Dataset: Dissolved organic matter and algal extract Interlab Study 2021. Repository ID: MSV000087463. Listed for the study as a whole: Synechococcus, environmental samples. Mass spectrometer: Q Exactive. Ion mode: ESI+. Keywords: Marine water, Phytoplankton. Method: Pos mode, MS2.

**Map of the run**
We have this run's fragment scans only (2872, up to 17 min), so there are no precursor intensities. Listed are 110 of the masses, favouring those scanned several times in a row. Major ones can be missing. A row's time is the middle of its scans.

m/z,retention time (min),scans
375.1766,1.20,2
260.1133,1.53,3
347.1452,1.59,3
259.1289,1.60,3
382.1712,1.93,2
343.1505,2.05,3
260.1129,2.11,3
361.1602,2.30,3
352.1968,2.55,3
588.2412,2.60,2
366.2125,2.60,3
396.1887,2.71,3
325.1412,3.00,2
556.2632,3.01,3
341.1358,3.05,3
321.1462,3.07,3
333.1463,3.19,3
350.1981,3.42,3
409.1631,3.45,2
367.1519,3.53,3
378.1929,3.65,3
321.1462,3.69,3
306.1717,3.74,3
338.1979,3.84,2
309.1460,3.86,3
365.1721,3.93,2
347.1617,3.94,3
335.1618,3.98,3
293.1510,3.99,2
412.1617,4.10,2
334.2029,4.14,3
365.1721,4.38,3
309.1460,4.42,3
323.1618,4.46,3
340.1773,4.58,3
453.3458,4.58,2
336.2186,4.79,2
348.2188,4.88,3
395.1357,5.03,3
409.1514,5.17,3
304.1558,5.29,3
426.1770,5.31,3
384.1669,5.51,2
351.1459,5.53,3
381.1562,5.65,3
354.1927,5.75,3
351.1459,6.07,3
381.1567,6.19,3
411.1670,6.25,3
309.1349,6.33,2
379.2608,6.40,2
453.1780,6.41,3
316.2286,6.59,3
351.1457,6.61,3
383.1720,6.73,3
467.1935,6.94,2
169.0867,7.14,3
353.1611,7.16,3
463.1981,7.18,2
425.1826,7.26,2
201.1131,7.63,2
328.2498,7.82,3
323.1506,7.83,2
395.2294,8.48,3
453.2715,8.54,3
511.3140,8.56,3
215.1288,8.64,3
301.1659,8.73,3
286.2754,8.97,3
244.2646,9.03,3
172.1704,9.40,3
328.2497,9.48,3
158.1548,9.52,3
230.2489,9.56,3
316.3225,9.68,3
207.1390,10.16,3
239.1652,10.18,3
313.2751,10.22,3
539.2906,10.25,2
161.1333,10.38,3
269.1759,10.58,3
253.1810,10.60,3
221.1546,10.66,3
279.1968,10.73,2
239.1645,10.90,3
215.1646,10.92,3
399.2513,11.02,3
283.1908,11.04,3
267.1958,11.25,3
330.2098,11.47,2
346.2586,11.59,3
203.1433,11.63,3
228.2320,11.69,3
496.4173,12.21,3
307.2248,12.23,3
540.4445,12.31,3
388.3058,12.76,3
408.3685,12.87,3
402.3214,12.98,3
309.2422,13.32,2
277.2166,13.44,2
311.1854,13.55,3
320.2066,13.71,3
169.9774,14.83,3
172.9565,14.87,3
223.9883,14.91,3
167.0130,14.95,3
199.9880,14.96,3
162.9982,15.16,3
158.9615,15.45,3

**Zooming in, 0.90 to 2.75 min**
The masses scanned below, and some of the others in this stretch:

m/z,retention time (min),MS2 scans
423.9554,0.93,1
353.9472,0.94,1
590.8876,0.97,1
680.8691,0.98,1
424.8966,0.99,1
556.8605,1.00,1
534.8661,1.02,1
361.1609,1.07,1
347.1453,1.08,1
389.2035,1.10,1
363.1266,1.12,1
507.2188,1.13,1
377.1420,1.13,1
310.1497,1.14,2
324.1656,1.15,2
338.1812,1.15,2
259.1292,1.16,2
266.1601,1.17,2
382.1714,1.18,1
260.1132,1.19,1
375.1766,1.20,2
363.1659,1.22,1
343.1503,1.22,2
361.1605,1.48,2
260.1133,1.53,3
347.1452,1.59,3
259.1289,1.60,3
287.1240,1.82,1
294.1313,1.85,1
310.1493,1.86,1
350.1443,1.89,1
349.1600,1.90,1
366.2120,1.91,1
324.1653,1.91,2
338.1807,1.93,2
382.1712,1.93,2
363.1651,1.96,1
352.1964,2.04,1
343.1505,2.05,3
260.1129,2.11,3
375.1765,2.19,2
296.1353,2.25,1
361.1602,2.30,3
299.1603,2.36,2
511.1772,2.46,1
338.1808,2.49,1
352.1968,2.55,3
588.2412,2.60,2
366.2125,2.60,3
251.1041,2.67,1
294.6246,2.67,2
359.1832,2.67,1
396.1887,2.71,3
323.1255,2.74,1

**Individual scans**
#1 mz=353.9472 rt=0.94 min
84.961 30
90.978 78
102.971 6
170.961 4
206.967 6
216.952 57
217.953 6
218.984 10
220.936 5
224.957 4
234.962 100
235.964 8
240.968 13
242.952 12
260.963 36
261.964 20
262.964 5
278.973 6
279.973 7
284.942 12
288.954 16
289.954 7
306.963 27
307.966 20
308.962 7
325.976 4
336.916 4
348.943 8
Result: Reads as inorganic or metal-containing ion. (p = 0.65)

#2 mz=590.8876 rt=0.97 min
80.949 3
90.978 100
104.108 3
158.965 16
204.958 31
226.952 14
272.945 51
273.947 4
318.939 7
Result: Reads as inorganic or metal-containing ion. (p = 0.80)

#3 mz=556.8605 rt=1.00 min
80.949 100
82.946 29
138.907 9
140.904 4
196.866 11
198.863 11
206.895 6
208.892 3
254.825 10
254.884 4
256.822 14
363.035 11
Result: Reads as inorganic or metal-containing ion. (p = 0.80)

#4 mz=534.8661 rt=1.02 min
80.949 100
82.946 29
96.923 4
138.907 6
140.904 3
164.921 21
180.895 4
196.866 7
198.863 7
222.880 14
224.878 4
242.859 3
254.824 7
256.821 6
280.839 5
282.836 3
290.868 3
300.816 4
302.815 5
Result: Reads as inorganic or metal-containing ion. (p = 0.65)

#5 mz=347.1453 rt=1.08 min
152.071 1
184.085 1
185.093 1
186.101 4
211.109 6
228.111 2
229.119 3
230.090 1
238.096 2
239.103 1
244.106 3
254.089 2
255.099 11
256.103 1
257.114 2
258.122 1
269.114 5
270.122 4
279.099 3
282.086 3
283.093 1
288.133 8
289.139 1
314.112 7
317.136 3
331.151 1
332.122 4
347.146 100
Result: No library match. No confident formula. Precursor loses CH2O to 317.136, C6H10O5 to 185.093.

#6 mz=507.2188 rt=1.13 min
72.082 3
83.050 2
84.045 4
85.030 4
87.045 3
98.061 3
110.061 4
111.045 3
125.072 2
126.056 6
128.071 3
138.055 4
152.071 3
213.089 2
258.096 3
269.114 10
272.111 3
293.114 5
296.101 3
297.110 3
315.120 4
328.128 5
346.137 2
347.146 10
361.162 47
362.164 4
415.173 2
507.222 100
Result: Best ion formula, uncertain: C21H35N2O12+. (p = 0.88).
Assigned peaks: 507.222 C21H35N2O12+ precursor | 346.137 C11H24NO11+ | 315.120 C13H19N2O7+ | 297.110 C13H17N2O6+ | 213.089 C9H13N2O4+ | 138.055 C7H8NO2+ | 128.071 C6H10NO2+ | 126.056 C6H8NO2+ | 125.072 C6H9N2O+ | 111.045 C6H7O2+ | 110.061 C6H8NO+ | 98.061 C5H8NO+ | 87.045 C4H7O2+ | 85.030 C4H5O2+ | 84.045 C4H6NO+ | 83.050 C5H7O+ | 72.082 C4H10N+

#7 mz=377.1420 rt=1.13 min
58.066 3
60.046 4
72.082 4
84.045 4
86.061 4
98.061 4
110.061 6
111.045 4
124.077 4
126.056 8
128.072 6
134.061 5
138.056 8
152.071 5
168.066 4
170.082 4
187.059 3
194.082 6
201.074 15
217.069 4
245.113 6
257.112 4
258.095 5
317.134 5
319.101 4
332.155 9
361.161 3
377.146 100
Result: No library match. No confident formula. Low-mass fragments fit 134.061 C8H8NO+, 128.072 C6H10NO2+, 126.056 C6H8NO2+, 124.077 C7H10NO+, 111.045 C6H7O2+, 110.061 C6H8NO+, 98.061 C5H8NO+, 86.061 C4H8NO+, 84.045 C4H6NO+, 72.082 C4H10N+. Possible markers: 84.045 (glutamate or glutamine fragment).

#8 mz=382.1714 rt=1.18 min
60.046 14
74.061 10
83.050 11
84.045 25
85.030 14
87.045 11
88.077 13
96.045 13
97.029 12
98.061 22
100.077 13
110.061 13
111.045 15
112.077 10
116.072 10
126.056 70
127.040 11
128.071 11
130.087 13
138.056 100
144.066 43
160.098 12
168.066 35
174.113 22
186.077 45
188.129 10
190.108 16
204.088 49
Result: [M+H]+ of C15H27NO10; a weak lead is alpha-Fucp-(1->3)-GlcpNAcOMe, COC1OC(CO)C(O)C(OC2OC(C)C(O)C(O)C2O)C1NC(C)=O or something close to it. (p = 0.51).
Assigned peaks: 204.088 C8H14NO5+ | 190.108 C8H16NO4+ | 186.077 C8H12NO4+ | 174.113 C8H16NO3+ | 168.066 C8H10NO3+ | 160.098 C7H14NO3+ | 144.066 C6H10NO3+ | 138.056 C7H8NO2+ | 130.087 C6H12NO2+ | 128.071 C6H10NO2+ | 127.040 C6H7O3+ | 126.056 C6H8NO2+ | 116.072 C5H10NO2+ | 112.077 C6H10NO+ | 111.045 C6H7O2+ | 110.061 C6H8NO+ | 100.077 C5H10NO+ | 98.061 C5H8NO+ | 97.029 C5H5O2+ | 96.045 C5H6NO+ | 88.077 C4H10NO+ | 87.045 C4H7O2+ | 85.030 C4H5O2+ | 84.045 C4H6NO+ | 83.050 C5H7O+ | 74.061 C3H8NO+ | 60.046 C2H6NO+

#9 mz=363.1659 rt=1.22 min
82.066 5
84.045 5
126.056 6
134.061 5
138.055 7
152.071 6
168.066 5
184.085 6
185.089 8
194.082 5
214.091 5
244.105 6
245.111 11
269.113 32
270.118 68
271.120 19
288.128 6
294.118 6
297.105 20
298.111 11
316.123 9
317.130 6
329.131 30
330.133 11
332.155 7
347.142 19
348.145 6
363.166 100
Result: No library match. No confident formula. Low-mass fragments fit 134.061 C8H8NO+, 126.056 C6H8NO2+, 84.045 C4H6NO+, 82.066 C5H8N+.

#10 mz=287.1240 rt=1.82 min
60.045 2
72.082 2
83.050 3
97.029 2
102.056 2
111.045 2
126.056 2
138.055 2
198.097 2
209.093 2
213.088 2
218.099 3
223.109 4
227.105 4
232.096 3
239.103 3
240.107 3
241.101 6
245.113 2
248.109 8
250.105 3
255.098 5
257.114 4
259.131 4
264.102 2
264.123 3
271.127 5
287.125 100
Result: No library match. No confident formula. Precursor loses CO to 259.131, CH2O to 257.114, CH4O to 255.098, CH2O2 + H2O to 223.109. Low-mass fragments fit 111.045 C6H7O2+, 102.056 C4H8NO2+, 97.029 C5H5O2+, 83.050 C5H7O+, 72.082 C4H10N+, 60.045 C2H6NO+.

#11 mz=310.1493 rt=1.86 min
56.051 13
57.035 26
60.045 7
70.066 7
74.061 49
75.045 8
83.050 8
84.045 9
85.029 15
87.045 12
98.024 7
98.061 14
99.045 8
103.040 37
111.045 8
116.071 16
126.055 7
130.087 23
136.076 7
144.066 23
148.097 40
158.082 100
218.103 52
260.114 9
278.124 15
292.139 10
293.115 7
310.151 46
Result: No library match. No confident formula. Precursor loses H2O to 292.139, CH4O to 278.124, C6H10O5 to 148.097, C6H12O6 to 130.087. Low-mass fragments fit 116.071 C5H10NO2+, 111.045 C6H7O2+, 103.040 C4H7O3+, 99.045 C5H7O2+, 98.061 C5H8NO+, 98.024 C4H4NO2+, 87.045 C4H7O2+, 85.029 C4H5O2+, 84.045 C4H6NO+, 83.050 C5H7O+, 75.045 C3H7O2+, 74.061 C3H8NO+, 60.045 C2H6NO+.

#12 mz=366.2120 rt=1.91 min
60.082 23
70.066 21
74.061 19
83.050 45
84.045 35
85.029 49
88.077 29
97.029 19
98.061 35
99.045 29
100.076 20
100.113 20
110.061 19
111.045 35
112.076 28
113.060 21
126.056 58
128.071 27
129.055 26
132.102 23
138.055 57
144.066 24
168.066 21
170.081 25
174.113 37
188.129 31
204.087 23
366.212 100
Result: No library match. No confident formula. Low-mass fragments fit 113.060 C6H9O2+, 112.076 C6H10NO+, 111.045 C6H7O2+, 110.061 C6H8NO+, 100.113 C6H14N+, 100.076 C5H10NO+, 99.045 C5H7O2+, 98.061 C5H8NO+, 97.029 C5H5O2+, 88.077 C4H10NO+, 85.029 C4H5O2+, 84.045 C4H6NO+, 83.050 C5H7O+, 74.061 C3H8NO+, 70.066 C4H8N+, 60.082 C3H10N+. Possible markers: 85.029 (the acylcarnitine marker), 84.045 (glutamate or glutamine fragment), 70.066 (proline immonium).

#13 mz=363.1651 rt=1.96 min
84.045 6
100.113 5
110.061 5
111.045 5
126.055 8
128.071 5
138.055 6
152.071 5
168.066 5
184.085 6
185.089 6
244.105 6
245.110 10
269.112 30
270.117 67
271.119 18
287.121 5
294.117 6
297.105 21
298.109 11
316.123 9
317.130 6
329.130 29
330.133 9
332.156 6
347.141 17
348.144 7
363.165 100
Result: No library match. No confident formula. Low-mass fragments fit 111.045 C6H7O2+, 100.113 C6H14N+, 84.045 C4H6NO+.

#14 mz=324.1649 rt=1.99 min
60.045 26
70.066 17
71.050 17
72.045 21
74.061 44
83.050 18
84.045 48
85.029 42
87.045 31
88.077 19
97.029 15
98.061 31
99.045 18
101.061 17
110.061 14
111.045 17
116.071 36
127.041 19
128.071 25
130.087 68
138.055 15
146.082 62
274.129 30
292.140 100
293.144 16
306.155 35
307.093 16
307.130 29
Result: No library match. No confident formula. Precursor loses H2O to 306.155, CH4O to 292.140. Low-mass fragments fit 128.071 C6H10NO2+, 116.071 C5H10NO2+, 111.045 C6H7O2+, 110.061 C6H8NO+, 101.061 C5H9O2+, 99.045 C5H7O2+, 98.061 C5H8NO+, 97.029 C5H5O2+, 88.077 C4H10NO+, 87.045 C4H7O2+, 85.029 C4H5O2+, 84.045 C4H6NO+, 83.050 C5H7O+, 74.061 C3H8NO+, 72.045 C3H6NO+, 71.050 C4H7O+, 70.066 C4H8N+, 60.045 C2H6NO+. Possible markers: 84.045 (glutamate or glutamine fragment), 70.066 (proline immonium).

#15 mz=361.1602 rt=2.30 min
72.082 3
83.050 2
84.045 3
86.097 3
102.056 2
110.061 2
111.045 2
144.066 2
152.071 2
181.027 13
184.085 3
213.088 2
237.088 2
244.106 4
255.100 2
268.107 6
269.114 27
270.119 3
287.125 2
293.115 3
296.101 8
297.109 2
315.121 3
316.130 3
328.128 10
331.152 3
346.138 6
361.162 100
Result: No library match. No confident formula. Low-mass fragments fit 144.066 C6H10NO3+, 111.045 C6H7O2+, 110.061 C6H8NO+, 102.056 C4H8NO2+, 86.097 C5H12N+, 84.045 C4H6NO+, 83.050 C5H7O+, 72.082 C4H10N+.

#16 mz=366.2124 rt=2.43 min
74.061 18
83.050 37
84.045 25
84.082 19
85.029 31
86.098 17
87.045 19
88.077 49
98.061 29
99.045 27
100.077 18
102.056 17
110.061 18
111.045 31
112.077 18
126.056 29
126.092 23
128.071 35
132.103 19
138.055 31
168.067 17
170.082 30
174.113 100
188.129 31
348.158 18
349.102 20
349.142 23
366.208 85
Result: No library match. No confident formula. Low-mass fragments fit 112.077 C6H10NO+, 111.045 C6H7O2+, 110.061 C6H8NO+, 102.056 C4H8NO2+, 100.077 C5H10NO+, 99.045 C5H7O2+, 98.061 C5H8NO+, 88.077 C4H10NO+, 87.045 C4H7O2+, 86.098 C5H12N+, 85.029 C4H5O2+, 84.082 C5H10N+, 84.045 C4H6NO+, 83.050 C5H7O+, 74.061 C3H8NO+. Possible markers: 86.098 (leucine or isoleucine immonium), 84.082 (lysine or pipecolate immonium), 84.045 (glutamate or glutamine fragment).

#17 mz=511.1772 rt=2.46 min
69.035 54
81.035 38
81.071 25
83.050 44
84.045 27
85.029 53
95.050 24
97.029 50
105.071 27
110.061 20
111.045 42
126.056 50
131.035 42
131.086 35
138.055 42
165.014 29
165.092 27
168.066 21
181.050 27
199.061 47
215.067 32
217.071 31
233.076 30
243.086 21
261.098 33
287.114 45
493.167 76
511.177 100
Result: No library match. No confident formula. Low-mass fragments fit 131.086 C10H11+, 126.056 C6H8NO2+, 111.045 C6H7O2+, 110.061 C6H8NO+, 105.071 C8H9+, 97.029 C5H5O2+, 95.050 C6H7O+, 85.029 C4H5O2+, 84.045 C4H6NO+, 83.050 C5H7O+, 81.071 C6H9+, 81.035 C5H5O+, 69.035 C4H5O+. Possible markers: 84.045 (glutamate or glutamine fragment).

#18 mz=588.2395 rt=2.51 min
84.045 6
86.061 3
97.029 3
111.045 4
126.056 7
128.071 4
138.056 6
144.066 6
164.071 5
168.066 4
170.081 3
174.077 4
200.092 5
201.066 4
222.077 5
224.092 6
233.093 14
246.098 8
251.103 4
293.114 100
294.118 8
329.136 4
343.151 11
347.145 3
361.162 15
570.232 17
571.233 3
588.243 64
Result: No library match. No confident formula. Precursor loses H2O to 570.232. Low-mass fragments fit 126.056 C6H8NO2+, 84.045 C4H6NO+.

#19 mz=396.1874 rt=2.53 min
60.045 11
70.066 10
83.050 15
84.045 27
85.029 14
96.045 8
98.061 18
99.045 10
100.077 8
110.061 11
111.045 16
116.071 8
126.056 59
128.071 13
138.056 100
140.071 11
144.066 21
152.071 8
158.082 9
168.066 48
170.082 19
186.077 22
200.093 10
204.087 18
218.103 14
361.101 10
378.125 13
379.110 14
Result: [M+H]+ of C16H29NO10; a weak lead is COC1OC(C)C(OC2OC(CO)C(O)C(OC)C2NC(C)=O)C(O)C1O or something close to it. (p = 0.50).
Assigned peaks: 200.093 C9H14NO4+ | 170.082 C8H12NO3+ | 168.066 C8H10NO3+ | 158.082 C7H12NO3+ | 152.071 C8H10NO2+ | 144.066 C6H10NO3+ | 140.071 C7H10NO2+ | 138.056 C7H8NO2+ | 128.071 C6H10NO2+ | 126.056 C6H8NO2+ | 116.071 C5H10NO2+ | 111.045 C6H7O2+ | 110.061 C6H8NO+ | 100.077 C5H10NO+ | 99.045 C5H7O2+ | 98.061 C5H8NO+ | 96.045 C5H6NO+ | 85.029 C4H5O2+ | 84.045 C4H6NO+ | 83.050 C5H7O+ | 70.066 C4H8N+ | 60.045 C2H6NO+

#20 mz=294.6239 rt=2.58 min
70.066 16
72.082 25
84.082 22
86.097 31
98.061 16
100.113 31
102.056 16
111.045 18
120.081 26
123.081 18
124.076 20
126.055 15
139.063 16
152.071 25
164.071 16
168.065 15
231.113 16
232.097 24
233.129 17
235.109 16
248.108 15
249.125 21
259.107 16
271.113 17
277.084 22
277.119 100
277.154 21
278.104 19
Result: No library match. No confident formula. Low-mass fragments fit 86.097 C5H12N+, 84.082 C5H10N+, 72.082 C4H10N+, 70.066 C4H8N+. Possible markers: 86.097 (leucine or isoleucine immonium), 84.082 (lysine or pipecolate immonium), 70.066 (proline immonium).

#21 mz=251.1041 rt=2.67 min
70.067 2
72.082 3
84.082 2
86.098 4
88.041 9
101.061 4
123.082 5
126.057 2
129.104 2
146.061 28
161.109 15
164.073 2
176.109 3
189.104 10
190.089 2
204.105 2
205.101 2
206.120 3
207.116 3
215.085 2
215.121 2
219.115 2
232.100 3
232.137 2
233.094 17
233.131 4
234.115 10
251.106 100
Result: C12H15N2O4+; most likely C12H14N2O4 as [M+H]+. No structure assigned. (p = 0.70).
Assigned peaks: 251.106 C12H15N2O4+ precursor | 233.094 C12H13N2O3+ loss of H2O | 190.089 C11H12NO2+ loss of CH3NO2 | 189.104 C11H13N2O+ loss of CH2O3 | 176.109 C11H14NO+ loss of CHNO3 | 161.109 C10H13N2+ loss of C2H2O4 | 146.061 C9H8NO+ | 126.057 C6H8NO2+ | 101.061 C5H9O2+ | 88.041 C3H6NO2+ | 84.082 C5H10N+ | 72.082 C4H10N+

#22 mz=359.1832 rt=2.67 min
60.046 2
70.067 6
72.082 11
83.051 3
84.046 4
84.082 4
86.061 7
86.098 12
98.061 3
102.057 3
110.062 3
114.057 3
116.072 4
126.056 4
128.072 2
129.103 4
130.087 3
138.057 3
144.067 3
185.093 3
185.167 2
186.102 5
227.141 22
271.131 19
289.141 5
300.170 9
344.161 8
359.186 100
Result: C16H27N2O7+; most likely C16H26N2O7 as [M+H]+. No structure assigned. (p = 0.85).
Assigned peaks: 359.186 C16H27N2O7+ precursor | 344.161 C15H24N2O7+• | 300.170 C14H24N2O5+• | 289.141 C12H21N2O6+ loss of C4H6O | 271.131 C12H19N2O5+ loss of C4H8O2 | 227.141 C11H19N2O3+ | 185.167 C10H21N2O+ | 185.093 C8H13N2O3+ | 144.067 C6H10NO3+ | 138.057 C7H8NO2+ | 130.087 C6H12NO2+ | 129.103 C6H13N2O+ | 128.072 C6H10NO2+ | 126.056 C6H8NO2+ | 116.072 C5H10NO2+ | 114.057 C5H8NO2+ | 110.062 C6H8NO+ | 102.057 C4H8NO2+ | 98.061 C5H8NO+ | 86.098 C5H12N+ | 86.061 C4H8NO+ | 84.082 C5H10N+ | 84.046 C4H6NO+ | 83.051 C5H7O+ | 72.082 C4H10N+ | 70.067 C4H8N+ | 60.046 C2H6NO+

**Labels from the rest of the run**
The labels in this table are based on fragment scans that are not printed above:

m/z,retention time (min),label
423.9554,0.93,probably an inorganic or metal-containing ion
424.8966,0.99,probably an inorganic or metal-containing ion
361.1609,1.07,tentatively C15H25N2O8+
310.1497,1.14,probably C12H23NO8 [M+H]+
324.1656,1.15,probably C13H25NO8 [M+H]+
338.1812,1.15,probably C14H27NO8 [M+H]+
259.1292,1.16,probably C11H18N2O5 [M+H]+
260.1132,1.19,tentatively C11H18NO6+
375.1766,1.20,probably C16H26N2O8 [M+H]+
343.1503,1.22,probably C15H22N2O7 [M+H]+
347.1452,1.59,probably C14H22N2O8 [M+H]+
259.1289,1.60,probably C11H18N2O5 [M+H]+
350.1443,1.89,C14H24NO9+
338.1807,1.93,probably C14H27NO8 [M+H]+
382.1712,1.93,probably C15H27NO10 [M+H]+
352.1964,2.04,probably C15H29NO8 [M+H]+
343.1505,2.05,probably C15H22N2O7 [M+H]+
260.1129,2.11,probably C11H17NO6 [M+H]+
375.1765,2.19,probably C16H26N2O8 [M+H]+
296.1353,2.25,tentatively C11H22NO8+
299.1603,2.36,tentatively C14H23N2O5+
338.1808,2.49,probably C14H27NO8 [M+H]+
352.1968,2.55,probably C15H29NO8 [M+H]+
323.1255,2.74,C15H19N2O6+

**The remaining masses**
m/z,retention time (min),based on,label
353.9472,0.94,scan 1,probably an inorganic or metal-containing ion
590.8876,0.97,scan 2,probably an inorganic or metal-containing ion
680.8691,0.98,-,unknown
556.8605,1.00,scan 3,probably an inorganic or metal-containing ion
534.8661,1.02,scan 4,probably an inorganic or metal-containing ion
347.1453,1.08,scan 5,unknown
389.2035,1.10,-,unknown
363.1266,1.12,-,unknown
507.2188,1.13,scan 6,tentatively C21H35N2O12+
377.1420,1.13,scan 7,unknown
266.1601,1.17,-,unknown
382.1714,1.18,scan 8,"tentatively alpha-Fucp-(1->3)-GlcpNAcOMe or an isomer, C15H27NO10 [M+H]+"
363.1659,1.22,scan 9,unknown
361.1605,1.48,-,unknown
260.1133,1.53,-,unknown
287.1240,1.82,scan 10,unknown
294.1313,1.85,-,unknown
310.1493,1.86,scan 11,unknown
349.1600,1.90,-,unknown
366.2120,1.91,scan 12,unknown
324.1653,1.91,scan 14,unknown
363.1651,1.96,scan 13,unknown
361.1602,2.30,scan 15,unknown
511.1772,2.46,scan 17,unknown
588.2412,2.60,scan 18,unknown
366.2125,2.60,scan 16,unknown
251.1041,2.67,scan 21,probably C12H14N2O4 [M+H]+
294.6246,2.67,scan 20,unknown
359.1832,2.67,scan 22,probably C16H26N2O7 [M+H]+
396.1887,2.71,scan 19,"tentatively COC1OC(C)C(OC2OC(CO)C(O)C(OC)C2NC(C)=O)C(O)C1O or an isomer, C16H29NO10 [M+H]+"